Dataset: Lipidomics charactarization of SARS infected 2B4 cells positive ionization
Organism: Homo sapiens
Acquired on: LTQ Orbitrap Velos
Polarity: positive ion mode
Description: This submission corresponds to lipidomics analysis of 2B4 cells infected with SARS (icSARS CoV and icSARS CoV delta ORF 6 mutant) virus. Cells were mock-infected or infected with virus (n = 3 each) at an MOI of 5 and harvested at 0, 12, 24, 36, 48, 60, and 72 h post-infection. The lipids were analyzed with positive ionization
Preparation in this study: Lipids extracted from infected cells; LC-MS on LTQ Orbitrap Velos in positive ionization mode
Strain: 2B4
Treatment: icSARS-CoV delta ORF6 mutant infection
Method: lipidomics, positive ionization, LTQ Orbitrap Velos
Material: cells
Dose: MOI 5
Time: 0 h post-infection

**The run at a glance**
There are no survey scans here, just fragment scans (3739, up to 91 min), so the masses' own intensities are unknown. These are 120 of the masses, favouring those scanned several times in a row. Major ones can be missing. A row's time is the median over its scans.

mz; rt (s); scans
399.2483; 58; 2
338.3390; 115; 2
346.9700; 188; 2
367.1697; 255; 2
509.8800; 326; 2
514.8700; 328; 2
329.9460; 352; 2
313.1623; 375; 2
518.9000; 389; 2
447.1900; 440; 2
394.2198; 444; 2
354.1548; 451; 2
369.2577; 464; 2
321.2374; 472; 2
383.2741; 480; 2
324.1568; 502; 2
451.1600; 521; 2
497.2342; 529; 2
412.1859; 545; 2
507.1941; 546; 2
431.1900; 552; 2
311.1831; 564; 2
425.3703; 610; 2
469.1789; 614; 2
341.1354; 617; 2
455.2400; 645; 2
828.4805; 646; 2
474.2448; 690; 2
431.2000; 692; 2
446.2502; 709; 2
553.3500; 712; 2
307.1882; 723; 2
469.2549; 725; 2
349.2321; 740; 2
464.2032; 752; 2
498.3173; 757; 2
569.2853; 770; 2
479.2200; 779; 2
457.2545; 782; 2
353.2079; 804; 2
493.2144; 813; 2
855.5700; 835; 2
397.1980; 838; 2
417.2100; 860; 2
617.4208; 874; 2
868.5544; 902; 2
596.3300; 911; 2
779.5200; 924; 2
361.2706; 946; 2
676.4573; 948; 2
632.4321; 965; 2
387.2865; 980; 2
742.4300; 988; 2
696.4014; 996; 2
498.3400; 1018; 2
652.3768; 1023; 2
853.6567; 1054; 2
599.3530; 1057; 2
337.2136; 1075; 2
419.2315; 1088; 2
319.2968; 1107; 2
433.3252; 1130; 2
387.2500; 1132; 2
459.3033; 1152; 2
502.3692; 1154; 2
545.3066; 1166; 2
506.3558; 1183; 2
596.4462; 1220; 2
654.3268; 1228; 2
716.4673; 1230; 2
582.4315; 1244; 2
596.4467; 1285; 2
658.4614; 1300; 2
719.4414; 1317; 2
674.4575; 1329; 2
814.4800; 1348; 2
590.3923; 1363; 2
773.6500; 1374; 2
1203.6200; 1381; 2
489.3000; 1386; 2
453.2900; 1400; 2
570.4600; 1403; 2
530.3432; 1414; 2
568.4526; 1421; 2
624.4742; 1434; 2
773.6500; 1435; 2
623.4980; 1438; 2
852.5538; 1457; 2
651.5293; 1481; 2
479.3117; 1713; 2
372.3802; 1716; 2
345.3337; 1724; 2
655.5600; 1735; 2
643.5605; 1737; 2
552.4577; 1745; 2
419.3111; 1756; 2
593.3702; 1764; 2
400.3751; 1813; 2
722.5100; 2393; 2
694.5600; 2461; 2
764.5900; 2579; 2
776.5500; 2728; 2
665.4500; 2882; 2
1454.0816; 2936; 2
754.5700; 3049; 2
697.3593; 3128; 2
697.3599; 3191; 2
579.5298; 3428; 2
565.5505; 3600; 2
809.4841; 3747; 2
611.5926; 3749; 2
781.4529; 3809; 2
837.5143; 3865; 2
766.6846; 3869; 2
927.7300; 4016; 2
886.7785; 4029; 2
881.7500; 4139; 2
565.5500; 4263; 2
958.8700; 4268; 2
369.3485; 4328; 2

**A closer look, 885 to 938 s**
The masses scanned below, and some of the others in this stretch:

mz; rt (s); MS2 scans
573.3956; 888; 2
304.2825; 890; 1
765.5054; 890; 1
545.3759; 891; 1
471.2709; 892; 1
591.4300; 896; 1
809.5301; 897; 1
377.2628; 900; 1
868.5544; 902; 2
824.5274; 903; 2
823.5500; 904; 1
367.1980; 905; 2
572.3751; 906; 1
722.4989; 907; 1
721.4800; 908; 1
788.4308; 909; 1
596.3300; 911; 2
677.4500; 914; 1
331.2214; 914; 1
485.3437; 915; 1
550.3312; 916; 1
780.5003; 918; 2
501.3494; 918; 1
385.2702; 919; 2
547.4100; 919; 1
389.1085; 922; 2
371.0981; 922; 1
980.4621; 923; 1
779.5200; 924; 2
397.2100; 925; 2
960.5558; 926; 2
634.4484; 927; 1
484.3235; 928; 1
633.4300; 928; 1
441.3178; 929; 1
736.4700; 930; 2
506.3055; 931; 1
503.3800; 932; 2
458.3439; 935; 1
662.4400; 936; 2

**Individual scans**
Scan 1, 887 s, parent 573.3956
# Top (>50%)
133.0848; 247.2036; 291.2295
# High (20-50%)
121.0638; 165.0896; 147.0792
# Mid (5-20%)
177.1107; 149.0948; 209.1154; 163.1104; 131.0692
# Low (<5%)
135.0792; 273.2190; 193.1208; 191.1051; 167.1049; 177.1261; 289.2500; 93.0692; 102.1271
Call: [M+H]+ of C31H56O9; best candidate, uncertain: CCCCCCCCCc1ccc(OCCOCCOCCOCCOCCOCCOCCOCCO)cc1. (p = 0.54).
Possible structures for C31H56O9 [M+H]+ (probability):
- 0.54 CCCCCCCCCc1ccc(OCCOCCOCCOCCOCCOCCOCCOCCO)cc1
- 0.03 CCCCCCC(C)(C)c1ccc(OCCOCCOCCOCCOCCOCCOCCOCCO)cc1
- 0.03 CCC(C)CCC(CC)c1ccc(OCCOCCOCCOCCOCCOCCOCCOCCO)cc1
- 0.40 something else
Peak formulas, by exact mass:
- 121.0638: C8H9O+
- 131.0692: C6H11O3+
- 135.0792: C9H11O+
- 147.0792: C10H11O+
- 149.0948: C10H13O+
- 163.1104: C11H15O+
- 165.0896: C10H13O2+
- 209.1154: C12H17O3+
- 247.2036: C17H27O+
- 291.2295: C19H31O2+

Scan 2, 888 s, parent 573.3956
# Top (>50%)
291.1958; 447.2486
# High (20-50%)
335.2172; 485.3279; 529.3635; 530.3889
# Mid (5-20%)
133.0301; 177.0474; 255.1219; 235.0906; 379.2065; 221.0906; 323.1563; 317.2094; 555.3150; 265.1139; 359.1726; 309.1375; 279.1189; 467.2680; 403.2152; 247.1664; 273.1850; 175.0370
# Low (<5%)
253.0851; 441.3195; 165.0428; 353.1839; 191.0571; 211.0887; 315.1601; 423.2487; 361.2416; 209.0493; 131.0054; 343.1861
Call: Tentative composition C31H57O9+. A better scan would help confirm this. Much of the strong signal is not assigned to this ion.

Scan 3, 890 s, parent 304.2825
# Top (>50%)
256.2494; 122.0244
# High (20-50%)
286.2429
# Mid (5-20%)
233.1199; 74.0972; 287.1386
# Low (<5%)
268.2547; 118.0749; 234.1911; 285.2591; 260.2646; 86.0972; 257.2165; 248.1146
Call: Tentative composition C17H38NO3+. A better scan would help confirm this.

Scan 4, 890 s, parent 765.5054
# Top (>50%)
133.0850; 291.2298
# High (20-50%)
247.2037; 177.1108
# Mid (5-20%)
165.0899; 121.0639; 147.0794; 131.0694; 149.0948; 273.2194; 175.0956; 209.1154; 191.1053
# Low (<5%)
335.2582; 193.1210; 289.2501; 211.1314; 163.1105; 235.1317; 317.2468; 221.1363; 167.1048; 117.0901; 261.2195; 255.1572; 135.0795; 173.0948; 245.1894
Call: Tentative composition C38H73N2O13+. (p = 0.56).
Peak formulas, by exact mass:
- 121.0639: C8H9O+
- 131.0694: C6H11O3+
- 133.0850: C6H13O3+
- 147.0794: C10H11O+
- 149.0948: C10H13O+
- 165.0899: C10H13O2+
- 175.0956: C8H15O4+
- 177.1108: C8H17O4+
- 191.1053: C12H15O2+
- 193.1210: C12H17O2+
- 209.1154: C12H17O3+
- 247.2037: C17H27O+
- 273.2194: C19H29O+
- 291.2298: C19H31O2+

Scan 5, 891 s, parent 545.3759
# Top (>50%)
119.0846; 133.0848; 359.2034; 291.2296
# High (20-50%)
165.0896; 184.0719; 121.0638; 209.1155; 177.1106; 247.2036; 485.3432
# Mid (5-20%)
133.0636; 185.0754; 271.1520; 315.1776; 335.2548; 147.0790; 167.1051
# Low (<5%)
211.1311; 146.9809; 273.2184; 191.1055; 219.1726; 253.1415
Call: Ranked ion formulas (unconfirmed): C28H53N2O8+, score 0.54. If right, neutral C28H49NO8, [M+NH4]+. Assuming C28H53N2O8+: assigned ions: 485.3432 C27H49O7+, 359.2034 C18H31O7+, 335.2548 C21H35O3+, 315.1776 C16H27O6+, 291.2296 C19H31O2+, 271.1520 C14H23O5+, 247.2036 C17H27O+, 211.1311 C12H19O3+, 209.1155 C12H17O3+, 167.1051 C10H15O2+, 165.0896 C10H13O2+, 147.0790 C10H11O+, 133.0636 C9H9O+, 121.0638 C8H9O+, 119.0846 C9H11+.

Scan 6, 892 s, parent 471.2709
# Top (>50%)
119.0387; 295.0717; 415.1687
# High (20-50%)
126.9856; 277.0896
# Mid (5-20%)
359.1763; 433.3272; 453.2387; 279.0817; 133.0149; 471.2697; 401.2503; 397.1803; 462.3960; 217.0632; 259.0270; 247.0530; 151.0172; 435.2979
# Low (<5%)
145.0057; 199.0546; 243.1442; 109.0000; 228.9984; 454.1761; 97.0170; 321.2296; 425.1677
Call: Tentative composition C28H39O6+. A better scan would help confirm this. Much of the strong signal is not assigned to this ion.

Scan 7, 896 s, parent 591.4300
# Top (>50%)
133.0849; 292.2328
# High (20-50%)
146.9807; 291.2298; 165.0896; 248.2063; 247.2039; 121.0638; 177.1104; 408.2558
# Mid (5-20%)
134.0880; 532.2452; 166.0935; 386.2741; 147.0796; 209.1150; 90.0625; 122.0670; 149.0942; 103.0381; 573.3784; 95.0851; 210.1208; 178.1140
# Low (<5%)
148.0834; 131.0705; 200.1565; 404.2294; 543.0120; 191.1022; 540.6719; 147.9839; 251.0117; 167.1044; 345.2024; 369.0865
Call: Low-mass fragments fit 133.0849 C6H13O3+, 121.0638 C8H9O+, 103.0381 C4H7O3+, 95.0851 C7H11+.

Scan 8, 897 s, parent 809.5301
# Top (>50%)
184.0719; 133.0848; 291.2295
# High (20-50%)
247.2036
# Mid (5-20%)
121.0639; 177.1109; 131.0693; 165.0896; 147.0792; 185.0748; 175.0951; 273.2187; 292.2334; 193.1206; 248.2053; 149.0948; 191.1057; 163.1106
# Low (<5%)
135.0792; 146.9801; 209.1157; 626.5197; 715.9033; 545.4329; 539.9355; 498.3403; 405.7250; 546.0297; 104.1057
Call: Low-mass fragments fit 163.1106 C11H15O+, 149.0948 C10H13O+, 133.0848 C6H13O3+, 131.0693 C6H11O3+, 121.0639 C8H9O+.

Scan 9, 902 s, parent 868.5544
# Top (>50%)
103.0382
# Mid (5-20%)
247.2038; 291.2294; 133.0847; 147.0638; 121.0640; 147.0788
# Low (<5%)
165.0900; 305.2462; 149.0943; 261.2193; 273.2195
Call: Likely CCCCCCCCCc1ccc(OCCOCCOCCOCCOCCOCCOCCOCCOCCOCCOCCOCCOCCOCC(=O)O)cc1 (C43H78O16, [M+NH4]+). (p = 0.75).
Possible structures for C43H78O16 [M+NH4]+ (probability):
- 0.75 CCCCCCCCCc1ccc(OCCOCCOCCOCCOCCOCCOCCOCCOCCOCCOCCOCCOCCOCC(=O)O)cc1
- 0.05 CCC(C)CCC(CC)c1ccc(OCCOCCOCCOCCOCCOCCOCCOCCOCCOCCOCCOCCOCCOCC(=O)O)cc1
- 0.20 something else
Peak formulas, by exact mass:
- 103.0382: C4H7O3+ from *CCOCC(=O)O
- 121.0640: C8H9O+
- 133.0847: C6H13O3+
- 147.0638: C6H11O4+ from *CCOCCOCC(=O)O
- 147.0788: C10H11O+
- 165.0900: C10H13O2+
- 247.2038: C17H27O+ from *CCOc1ccc(CCCCCCCCC)cc1
- 291.2294: C19H31O2+ from *CCOCCOc1ccc(CCCCCCCCC)cc1

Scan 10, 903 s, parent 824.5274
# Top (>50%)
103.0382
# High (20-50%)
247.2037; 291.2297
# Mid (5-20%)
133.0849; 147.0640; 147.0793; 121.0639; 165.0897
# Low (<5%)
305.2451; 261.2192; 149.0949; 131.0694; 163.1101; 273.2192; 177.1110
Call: [M+NH4]+ of C41H74O15; best candidate, uncertain: CCCCCCCCCc1ccc(OCCOCCOCCOCCOCCOCCOCCOCCOCCOCCOCCOCCOCC(=O)O)cc1. (p = 0.67).
Possible structures for C41H74O15 [M+NH4]+ (probability):
- 0.67 CCCCCCCCCc1ccc(OCCOCCOCCOCCOCCOCCOCCOCCOCCOCCOCCOCCOCC(=O)O)cc1
- 0.07 CCC(C)CCC(CC)c1ccc(OCCOCCOCCOCCOCCOCCOCCOCCOCCOCCOCCOCCOCC(=O)O)cc1
- 0.26 something else
Peak formulas, by exact mass:
- 103.0382: C4H7O3+
- 121.0639: C8H9O+
- 133.0849: C6H13O3+
- 147.0640: C6H11O4+
- 147.0793: C10H11O+
- 165.0897: C10H13O2+
- 247.2037: C17H27O+
- 291.2297: C19H31O2+

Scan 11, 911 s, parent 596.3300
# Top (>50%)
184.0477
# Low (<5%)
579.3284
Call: Ranked ion formulas (unconfirmed): C31H51NO8P+, score 0.13.

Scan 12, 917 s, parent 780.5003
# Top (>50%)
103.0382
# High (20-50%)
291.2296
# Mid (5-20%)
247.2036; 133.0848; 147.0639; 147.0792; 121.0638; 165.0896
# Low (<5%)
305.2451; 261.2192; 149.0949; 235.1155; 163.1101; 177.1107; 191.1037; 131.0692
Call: Low-mass fragments fit 133.0848 C6H13O3+, 121.0638 C8H9O+, 103.0382 C4H7O3+.

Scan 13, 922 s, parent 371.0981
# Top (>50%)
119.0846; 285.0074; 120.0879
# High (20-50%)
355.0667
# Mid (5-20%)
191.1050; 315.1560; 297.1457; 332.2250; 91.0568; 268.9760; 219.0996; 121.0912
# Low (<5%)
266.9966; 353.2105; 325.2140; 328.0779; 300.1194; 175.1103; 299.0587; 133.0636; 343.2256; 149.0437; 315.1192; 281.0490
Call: Likely siloxane background ion. (p = 0.95)

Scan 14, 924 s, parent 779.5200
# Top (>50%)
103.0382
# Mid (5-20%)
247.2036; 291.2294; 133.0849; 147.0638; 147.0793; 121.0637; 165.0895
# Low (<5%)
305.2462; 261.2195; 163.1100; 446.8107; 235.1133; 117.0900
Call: Low-mass fragments fit 133.0849 C6H13O3+, 121.0637 C8H9O+, 103.0382 C4H7O3+.

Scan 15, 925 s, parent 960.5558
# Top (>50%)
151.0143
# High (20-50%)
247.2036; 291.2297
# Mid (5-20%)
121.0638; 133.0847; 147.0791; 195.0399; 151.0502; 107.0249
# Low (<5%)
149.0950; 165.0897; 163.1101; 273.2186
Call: Low-mass fragments fit 133.0847 C6H13O3+, 121.0638 C8H9O+.

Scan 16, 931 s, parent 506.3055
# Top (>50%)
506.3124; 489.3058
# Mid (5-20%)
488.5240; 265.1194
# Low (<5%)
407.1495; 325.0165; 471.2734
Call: Ranked ion formulas (unconfirmed): C28H44NO7+, score 0.08.

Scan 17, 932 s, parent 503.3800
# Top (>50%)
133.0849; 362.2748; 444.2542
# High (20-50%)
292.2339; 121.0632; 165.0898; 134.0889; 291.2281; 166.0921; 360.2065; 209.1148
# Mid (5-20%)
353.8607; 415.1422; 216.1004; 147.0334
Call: Tentative composition C30H51N2O4+. A better scan would help confirm this.

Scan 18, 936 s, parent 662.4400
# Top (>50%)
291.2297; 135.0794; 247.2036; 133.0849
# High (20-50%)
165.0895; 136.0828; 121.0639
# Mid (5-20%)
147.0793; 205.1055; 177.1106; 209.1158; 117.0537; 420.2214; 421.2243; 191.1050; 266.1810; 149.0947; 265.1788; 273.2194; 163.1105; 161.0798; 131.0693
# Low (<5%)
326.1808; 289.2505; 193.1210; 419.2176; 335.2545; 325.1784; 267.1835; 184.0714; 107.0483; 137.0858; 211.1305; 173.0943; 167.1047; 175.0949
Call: Low-mass fragments fit 163.1105 C11H15O+, 161.0798 C7H13O4+, 149.0947 C10H13O+, 135.0794 C9H11O+, 133.0849 C6H13O3+, 131.0693 C6H11O3+, 121.0639 C8H9O+, 117.0537 C5H9O3+. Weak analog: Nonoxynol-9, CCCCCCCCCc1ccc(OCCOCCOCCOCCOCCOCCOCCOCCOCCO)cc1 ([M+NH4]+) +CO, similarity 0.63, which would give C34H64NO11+.

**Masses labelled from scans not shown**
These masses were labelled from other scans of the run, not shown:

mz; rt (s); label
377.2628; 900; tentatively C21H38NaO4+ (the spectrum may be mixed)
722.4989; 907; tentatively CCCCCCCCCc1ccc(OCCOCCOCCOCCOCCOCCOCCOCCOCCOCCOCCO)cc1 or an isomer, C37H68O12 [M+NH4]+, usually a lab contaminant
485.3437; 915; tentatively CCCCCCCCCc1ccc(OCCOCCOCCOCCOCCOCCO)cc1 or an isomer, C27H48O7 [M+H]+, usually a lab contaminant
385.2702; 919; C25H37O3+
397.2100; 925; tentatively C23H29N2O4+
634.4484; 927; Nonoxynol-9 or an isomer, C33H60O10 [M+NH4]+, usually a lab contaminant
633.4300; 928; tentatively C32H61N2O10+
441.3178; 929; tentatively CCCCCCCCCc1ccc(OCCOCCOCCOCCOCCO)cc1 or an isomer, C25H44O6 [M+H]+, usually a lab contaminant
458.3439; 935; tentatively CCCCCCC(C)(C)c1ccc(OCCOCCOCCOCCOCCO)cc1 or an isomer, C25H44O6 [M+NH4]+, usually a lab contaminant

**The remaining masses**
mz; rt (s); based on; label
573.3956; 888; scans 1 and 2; tentatively CCCCCCCCCc1ccc(OCCOCCOCCOCCOCCOCCOCCOCCO)cc1, C31H56O9 [M+H]+, usually a lab contaminant
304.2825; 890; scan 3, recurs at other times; tentatively C17H38NO3+ (perhaps background, or a peak's tail)
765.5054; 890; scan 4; tentatively C38H73N2O13+
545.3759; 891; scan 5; unknown
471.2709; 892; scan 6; tentatively C28H39O6+ (the spectrum may be mixed)
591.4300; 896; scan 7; unknown
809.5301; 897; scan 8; unknown
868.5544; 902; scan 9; likely CCCCCCCCCc1ccc(OCCOCCOCCOCCOCCOCCOCCOCCOCCOCCOCCOCCOCCOCC(=O)O)cc1, C43H78O16 [M+NH4]+, usually a lab contaminant
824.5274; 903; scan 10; tentatively CCCCCCCCCc1ccc(OCCOCCOCCOCCOCCOCCOCCOCCOCCOCCOCCOCCOCC(=O)O)cc1, C41H74O15 [M+NH4]+, usually a lab contaminant
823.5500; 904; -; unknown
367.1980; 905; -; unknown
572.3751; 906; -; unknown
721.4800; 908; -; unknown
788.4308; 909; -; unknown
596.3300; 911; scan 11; unknown
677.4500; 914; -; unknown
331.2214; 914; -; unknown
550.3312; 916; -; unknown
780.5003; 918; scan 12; unknown
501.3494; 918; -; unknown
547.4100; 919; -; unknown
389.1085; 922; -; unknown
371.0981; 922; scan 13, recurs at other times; probably a siloxane background ion (perhaps background, or a peak's tail)
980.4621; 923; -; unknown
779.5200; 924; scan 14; unknown
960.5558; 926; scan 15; unknown
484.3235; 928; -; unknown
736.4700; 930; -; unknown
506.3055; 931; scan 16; unknown
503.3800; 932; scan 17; tentatively C30H51N2O4+
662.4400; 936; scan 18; unknown